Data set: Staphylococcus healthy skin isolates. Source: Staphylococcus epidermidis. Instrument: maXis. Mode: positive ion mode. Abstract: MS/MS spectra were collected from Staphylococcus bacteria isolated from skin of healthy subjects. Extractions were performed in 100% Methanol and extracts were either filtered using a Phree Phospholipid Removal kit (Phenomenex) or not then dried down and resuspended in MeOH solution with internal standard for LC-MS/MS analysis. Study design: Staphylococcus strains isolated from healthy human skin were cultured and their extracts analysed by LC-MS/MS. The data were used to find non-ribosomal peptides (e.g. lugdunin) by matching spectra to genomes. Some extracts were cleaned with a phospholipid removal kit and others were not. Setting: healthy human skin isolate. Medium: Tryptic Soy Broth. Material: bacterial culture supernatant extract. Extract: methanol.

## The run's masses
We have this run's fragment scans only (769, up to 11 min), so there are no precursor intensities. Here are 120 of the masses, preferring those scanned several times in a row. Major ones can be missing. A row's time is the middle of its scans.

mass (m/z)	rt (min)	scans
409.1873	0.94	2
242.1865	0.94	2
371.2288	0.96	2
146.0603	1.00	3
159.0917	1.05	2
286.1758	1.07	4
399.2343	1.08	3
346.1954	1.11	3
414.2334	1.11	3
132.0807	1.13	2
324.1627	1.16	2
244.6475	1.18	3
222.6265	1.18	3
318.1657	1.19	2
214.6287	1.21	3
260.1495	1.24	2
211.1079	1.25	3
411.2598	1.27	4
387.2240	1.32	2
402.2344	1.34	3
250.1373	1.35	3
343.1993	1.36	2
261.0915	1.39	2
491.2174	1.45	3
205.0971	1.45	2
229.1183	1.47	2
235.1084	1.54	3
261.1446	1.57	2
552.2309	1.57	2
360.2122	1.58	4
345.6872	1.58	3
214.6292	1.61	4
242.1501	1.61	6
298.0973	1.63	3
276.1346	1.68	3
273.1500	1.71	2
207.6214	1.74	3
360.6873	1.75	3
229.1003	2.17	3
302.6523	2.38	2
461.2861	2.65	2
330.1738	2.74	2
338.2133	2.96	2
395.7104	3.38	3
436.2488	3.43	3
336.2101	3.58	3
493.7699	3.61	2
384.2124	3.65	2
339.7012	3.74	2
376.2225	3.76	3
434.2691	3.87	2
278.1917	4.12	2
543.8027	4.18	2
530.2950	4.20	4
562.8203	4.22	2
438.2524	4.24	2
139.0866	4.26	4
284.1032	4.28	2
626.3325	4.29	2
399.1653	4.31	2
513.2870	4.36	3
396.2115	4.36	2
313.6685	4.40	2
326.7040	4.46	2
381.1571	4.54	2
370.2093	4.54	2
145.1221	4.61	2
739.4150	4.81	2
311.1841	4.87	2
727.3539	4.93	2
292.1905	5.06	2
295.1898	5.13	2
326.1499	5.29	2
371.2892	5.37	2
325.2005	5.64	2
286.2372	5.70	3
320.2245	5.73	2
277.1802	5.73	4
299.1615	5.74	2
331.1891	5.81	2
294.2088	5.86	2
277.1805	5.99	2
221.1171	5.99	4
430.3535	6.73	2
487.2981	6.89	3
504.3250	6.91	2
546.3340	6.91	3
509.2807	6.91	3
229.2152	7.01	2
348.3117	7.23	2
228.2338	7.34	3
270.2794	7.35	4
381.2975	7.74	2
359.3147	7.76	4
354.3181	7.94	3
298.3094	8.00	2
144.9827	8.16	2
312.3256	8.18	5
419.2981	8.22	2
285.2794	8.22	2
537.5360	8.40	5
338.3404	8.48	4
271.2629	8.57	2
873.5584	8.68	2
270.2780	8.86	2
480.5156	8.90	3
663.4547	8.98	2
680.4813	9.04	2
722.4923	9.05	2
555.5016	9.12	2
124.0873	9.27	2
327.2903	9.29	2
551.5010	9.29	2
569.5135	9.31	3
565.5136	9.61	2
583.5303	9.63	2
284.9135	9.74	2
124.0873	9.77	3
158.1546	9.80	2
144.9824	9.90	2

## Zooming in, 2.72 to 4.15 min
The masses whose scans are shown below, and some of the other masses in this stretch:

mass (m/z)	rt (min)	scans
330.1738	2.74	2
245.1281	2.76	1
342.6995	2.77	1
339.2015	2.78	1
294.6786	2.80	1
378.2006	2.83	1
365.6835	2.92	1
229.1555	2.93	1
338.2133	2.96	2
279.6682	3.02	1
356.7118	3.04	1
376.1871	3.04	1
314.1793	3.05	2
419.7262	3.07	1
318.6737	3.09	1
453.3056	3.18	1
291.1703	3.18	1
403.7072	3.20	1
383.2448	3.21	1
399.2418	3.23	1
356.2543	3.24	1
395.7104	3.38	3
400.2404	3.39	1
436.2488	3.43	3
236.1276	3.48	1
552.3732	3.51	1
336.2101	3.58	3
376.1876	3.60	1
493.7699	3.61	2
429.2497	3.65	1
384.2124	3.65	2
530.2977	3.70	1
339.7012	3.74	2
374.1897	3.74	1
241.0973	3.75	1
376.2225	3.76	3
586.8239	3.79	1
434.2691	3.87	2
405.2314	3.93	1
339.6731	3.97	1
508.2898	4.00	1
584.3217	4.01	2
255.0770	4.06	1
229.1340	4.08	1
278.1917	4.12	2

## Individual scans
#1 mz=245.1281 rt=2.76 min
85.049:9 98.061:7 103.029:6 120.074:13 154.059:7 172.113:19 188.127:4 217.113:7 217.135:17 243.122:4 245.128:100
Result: Ion formula probably C14H17N2O2+.
Peak assignments:
98.061 C5H8NO+
172.113 C12H14N+ (C2H3NO2 lost)
217.135 C13H17N2O+ (CO lost)
245.128 precursor
Ranked candidates for C14H16N2O2 [M+H]+:
Cc1ccc(C2C(=O)NC(=O)C3CCCN32)cc1 (12%)
none of these (88%)

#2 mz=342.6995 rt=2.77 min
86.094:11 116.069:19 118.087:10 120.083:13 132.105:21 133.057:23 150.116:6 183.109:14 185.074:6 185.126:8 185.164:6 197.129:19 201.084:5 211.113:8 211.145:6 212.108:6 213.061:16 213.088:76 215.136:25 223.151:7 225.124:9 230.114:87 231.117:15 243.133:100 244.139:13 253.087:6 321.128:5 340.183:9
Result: Low-mass fragments fit 118.087 C5H12NO2+, 116.069 C5H10NO2+.

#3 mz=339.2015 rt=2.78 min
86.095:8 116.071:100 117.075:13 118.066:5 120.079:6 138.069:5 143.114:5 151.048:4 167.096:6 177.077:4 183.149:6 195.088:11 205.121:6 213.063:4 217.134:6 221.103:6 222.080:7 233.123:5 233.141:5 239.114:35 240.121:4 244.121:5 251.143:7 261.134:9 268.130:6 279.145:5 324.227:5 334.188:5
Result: Ion formula probably C16H27N4O4+.
Peak assignments:
86.095 C5H12N+
116.071 C5H10NO2+
118.066 C8H8N+
151.048 C7H7N2O2+
177.077 C8H9N4O+
183.149 C10H19N2O+
195.088 C8H11N4O2+
213.063 C7H9N4O4+
217.134 C13H17N2O+
221.103 C10H13N4O2+
233.123 C8H17N4O4+
233.141 C12H17N4O+
239.114 C10H15N4O3+
240.121 C12H18NO4+ (C4H9N3 lost)
261.134 C13H17N4O2+
268.130 C12H18N3O4+ (C4H9N lost)
279.145 C13H19N4O3+ (C3H8O lost)

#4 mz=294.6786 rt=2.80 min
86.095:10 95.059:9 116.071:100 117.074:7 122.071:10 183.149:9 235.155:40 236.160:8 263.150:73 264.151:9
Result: Low-mass fragments fit 86.095 C5H12N+.

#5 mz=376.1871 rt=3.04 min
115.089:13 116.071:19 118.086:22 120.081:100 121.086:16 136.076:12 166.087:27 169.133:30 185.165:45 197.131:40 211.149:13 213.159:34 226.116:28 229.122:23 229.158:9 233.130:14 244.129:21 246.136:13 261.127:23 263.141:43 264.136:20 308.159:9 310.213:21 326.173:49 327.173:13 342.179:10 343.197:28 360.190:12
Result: Ion C19H26N3O5+, likely [M+H]+ of C19H25N3O5; structure open. A better scan would help confirm this.
Peak assignments:
116.071 C5H10NO2+
118.086 C5H12NO2+
120.081 C8H10N+
136.076 C8H10NO+
166.087 C9H12NO2+
169.133 C9H17N2O+
185.165 C10H21N2O+
197.131 C15H17+
211.149 C16H19+
213.159 C11H21N2O2+
226.116 C10H16N3O3+
229.122 C15H17O2+
229.158 C16H21O+
244.129 C10H18N3O4+
308.159 C15H22N3O4+ (C4H4O lost)
326.173 C15H24N3O5+ (C4H2 lost)

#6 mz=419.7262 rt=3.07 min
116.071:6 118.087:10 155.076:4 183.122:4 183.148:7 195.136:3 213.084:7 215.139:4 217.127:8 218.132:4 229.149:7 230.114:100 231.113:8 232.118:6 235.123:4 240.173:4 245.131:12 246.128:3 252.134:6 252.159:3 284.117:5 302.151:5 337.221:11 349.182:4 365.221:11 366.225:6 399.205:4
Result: Low-mass fragments fit 118.087 C5H12NO2+, 116.071 C5H10NO2+.

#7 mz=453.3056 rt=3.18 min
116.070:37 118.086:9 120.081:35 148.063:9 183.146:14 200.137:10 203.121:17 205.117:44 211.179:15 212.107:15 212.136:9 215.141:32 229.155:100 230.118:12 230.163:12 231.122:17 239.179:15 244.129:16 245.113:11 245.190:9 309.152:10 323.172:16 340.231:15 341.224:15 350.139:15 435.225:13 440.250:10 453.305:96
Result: Ion formula probably C23H41N4O5+. A better scan would help confirm this.
Peak assignments:
116.070 C5H10NO2+
118.086 C5H12NO2+
120.081 C8H10N+
200.137 C9H18N3O2+
205.117 C8H17N2O4+
211.179 C12H23N2O+
212.107 C14H14NO+
229.155 C11H21N2O3+
230.118 C14H16NO2+
239.179 C18H23+
244.129 C10H18N3O4+
245.113 C10H17N2O5+
245.190 C17H25O+
309.152 C14H21N4O4+
323.172 C15H23N4O4+
341.224 C21H29N2O2+
453.305 precursor

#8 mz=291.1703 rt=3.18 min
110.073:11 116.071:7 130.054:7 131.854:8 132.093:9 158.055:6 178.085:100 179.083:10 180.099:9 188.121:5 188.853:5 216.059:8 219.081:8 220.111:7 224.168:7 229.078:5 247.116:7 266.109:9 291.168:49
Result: Ranked ion formulas (unconfirmed): C16H23N2O3+, score 0.41. Low-mass fragments fit 116.071 C5H10NO2+.

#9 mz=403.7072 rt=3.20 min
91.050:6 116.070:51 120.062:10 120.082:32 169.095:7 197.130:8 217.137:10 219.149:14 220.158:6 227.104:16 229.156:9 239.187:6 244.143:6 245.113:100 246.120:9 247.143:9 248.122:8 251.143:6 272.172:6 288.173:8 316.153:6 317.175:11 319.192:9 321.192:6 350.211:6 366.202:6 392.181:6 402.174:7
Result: Low-mass fragments fit 116.070 C5H10NO2+.

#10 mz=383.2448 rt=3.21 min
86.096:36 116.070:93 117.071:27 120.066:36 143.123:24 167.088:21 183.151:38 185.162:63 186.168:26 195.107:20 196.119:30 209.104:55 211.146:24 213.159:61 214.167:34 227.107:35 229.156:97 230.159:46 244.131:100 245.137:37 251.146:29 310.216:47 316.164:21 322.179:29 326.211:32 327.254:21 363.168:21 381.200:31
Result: Low-mass fragments fit 116.070 C5H10NO2+, 86.096 C5H12N+. Possible markers: 86.096 (leucine or isoleucine immonium).

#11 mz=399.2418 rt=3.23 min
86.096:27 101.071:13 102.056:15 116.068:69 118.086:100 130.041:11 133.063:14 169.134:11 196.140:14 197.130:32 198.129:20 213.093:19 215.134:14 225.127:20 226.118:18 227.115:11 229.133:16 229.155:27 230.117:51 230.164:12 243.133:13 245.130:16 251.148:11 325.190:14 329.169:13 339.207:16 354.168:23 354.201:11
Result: Low-mass fragments fit 118.086 C5H12NO2+, 102.056 C4H8NO2+, 101.071 C4H9N2O+, 86.096 C5H12N+. Possible markers: 86.096 (leucine or isoleucine immonium).

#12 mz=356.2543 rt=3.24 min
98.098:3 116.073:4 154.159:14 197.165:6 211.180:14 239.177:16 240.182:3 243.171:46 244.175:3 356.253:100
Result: Ion C18H34N3O4+, likely [M+H]+ of C18H33N3O4; structure open. Likely class: Carboxylic acids and derivatives. A better scan would help confirm this.
Peak assignments:
98.098 C6H12N+
154.159 C10H20N+
197.165 C11H21N2O+
211.180 C12H23N2O+
239.177 C13H23N2O2+
243.171 C12H23N2O3+
356.253 precursor

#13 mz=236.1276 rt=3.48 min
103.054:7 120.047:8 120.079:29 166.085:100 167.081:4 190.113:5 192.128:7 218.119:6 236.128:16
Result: Ion formula probably C13H18NO3+.
Peak assignments:
103.054 C8H7+
120.079 C8H10N+
166.085 C9H12NO2+ (C4H6O lost)
218.119 C13H16NO2+ (H2O lost)
236.128 precursor
Ranked candidates for C13H17NO3 [M+H]+:
2-(2-methylpropanoylamino)-3-phenylpropanoic acid, CC(C)C(=O)NC(Cc1ccccc1)C(=O)O (29%)
Phe-C4:0, CCCC(=O)NC(Cc1ccccc1)C(=O)O (16%)
none of these (55%)

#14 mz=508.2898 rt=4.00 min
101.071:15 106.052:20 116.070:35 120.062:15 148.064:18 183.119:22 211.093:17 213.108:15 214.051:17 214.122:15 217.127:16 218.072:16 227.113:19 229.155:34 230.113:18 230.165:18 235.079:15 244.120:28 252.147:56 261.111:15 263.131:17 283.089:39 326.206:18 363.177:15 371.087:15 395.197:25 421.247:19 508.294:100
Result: Low-mass fragments fit 116.070 C5H10NO2+, 101.071 C4H9N2O+.

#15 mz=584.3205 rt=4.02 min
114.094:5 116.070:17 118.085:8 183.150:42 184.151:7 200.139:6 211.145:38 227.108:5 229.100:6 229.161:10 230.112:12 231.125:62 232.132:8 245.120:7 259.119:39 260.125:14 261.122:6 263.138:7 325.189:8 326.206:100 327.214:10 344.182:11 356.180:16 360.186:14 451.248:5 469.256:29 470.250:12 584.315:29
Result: Low-mass fragments fit 118.085 C5H12NO2+, 116.070 C5H10NO2+.

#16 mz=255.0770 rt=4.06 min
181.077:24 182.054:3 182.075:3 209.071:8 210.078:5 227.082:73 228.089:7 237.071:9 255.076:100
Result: Ion C14H11N2O3+, likely [M+H]+ of C14H10N2O3; structure open.
Peak assignments:
181.077 C12H9N2+ (C2H2O3 lost)
209.071 C13H9N2O+ (CH2O2 lost)
227.082 C13H11N2O2+ (CO lost)
255.076 precursor
Ranked candidates for C14H10N2O3 [M+H]+:
9H-Pyrido(3,4-b)indole-3-carboxylic acid, 1-acetyl-, CC(=O)c1nc(C(=O)O)cc2c1[nH]c1ccccc12 (15%)
O=C(O)c1cc2c([nH]c3ccccc32)c(C=CO)n1 (in silico) (10%)
none of these (75%)

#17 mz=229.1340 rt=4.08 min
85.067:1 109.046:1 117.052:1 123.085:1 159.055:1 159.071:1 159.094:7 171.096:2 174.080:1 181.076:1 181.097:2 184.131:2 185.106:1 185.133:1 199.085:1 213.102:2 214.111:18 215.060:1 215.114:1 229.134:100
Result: Ion C14H17N2O+, likely [M+H]+ of C14H16N2O; structure open. A better scan would help confirm this.
Peak assignments:
159.055 C9H7N2O+ (C5H10 lost)
185.106 C12H13N2+ (C2H4O lost)
199.085 C12H11N2O+ (C2H6 lost)
213.102 C13H13N2O+ (CH4 lost)
229.134 precursor
Ranked candidates for C14H16N2O [M+H]+:
7-methoxy-1,2,3,4-tetrahydroacridin-9-amine, COc1ccc2nc3c(c(N)c2c1)CCCC3 (17%)
none of these (83%)

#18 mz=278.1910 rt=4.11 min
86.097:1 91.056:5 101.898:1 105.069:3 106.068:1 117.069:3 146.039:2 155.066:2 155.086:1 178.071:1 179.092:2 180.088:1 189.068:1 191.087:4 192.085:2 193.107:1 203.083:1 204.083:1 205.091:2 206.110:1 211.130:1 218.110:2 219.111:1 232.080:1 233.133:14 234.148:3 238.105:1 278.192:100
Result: The ion is C20H24N+.
Peak assignments:
86.097 C5H12N+
91.056 C7H7+
105.069 C8H9+
117.069 C9H9+
155.086 C12H11+
191.087 C15H11+ (C5H13N lost)
233.133 C18H17+ (C2H7N lost)
278.192 precursor

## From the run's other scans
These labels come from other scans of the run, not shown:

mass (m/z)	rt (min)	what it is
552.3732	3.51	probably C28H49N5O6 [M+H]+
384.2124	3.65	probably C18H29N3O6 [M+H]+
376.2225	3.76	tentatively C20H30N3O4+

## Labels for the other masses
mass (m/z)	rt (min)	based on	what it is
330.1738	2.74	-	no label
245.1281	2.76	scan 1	tentatively C14H17N2O2+
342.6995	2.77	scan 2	no label
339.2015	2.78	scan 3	tentatively C16H27N4O4+
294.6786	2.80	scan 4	no label
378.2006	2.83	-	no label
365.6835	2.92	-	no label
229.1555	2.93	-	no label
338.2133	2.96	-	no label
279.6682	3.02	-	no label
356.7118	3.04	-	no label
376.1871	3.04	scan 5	probably C19H25N3O5 [M+H]+
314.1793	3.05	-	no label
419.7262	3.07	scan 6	no label
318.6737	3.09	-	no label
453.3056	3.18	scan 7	tentatively C23H41N4O5+
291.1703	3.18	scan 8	no label
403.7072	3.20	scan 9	no label
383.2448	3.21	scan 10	no label
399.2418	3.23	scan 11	no label
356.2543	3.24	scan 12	probably C18H33N3O4 [M+H]+
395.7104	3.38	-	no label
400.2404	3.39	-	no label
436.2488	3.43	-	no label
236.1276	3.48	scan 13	tentatively C13H18NO3+
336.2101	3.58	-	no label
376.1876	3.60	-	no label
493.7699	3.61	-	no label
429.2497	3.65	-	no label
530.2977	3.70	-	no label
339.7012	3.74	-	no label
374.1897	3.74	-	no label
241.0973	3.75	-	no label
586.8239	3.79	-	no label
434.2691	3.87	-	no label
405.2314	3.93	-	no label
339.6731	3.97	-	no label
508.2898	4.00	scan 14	no label
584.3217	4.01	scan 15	no label
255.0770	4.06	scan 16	probably C14H10N2O3 [M+H]+
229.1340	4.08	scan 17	probably C14H16N2O [M+H]+
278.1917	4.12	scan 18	C20H24N+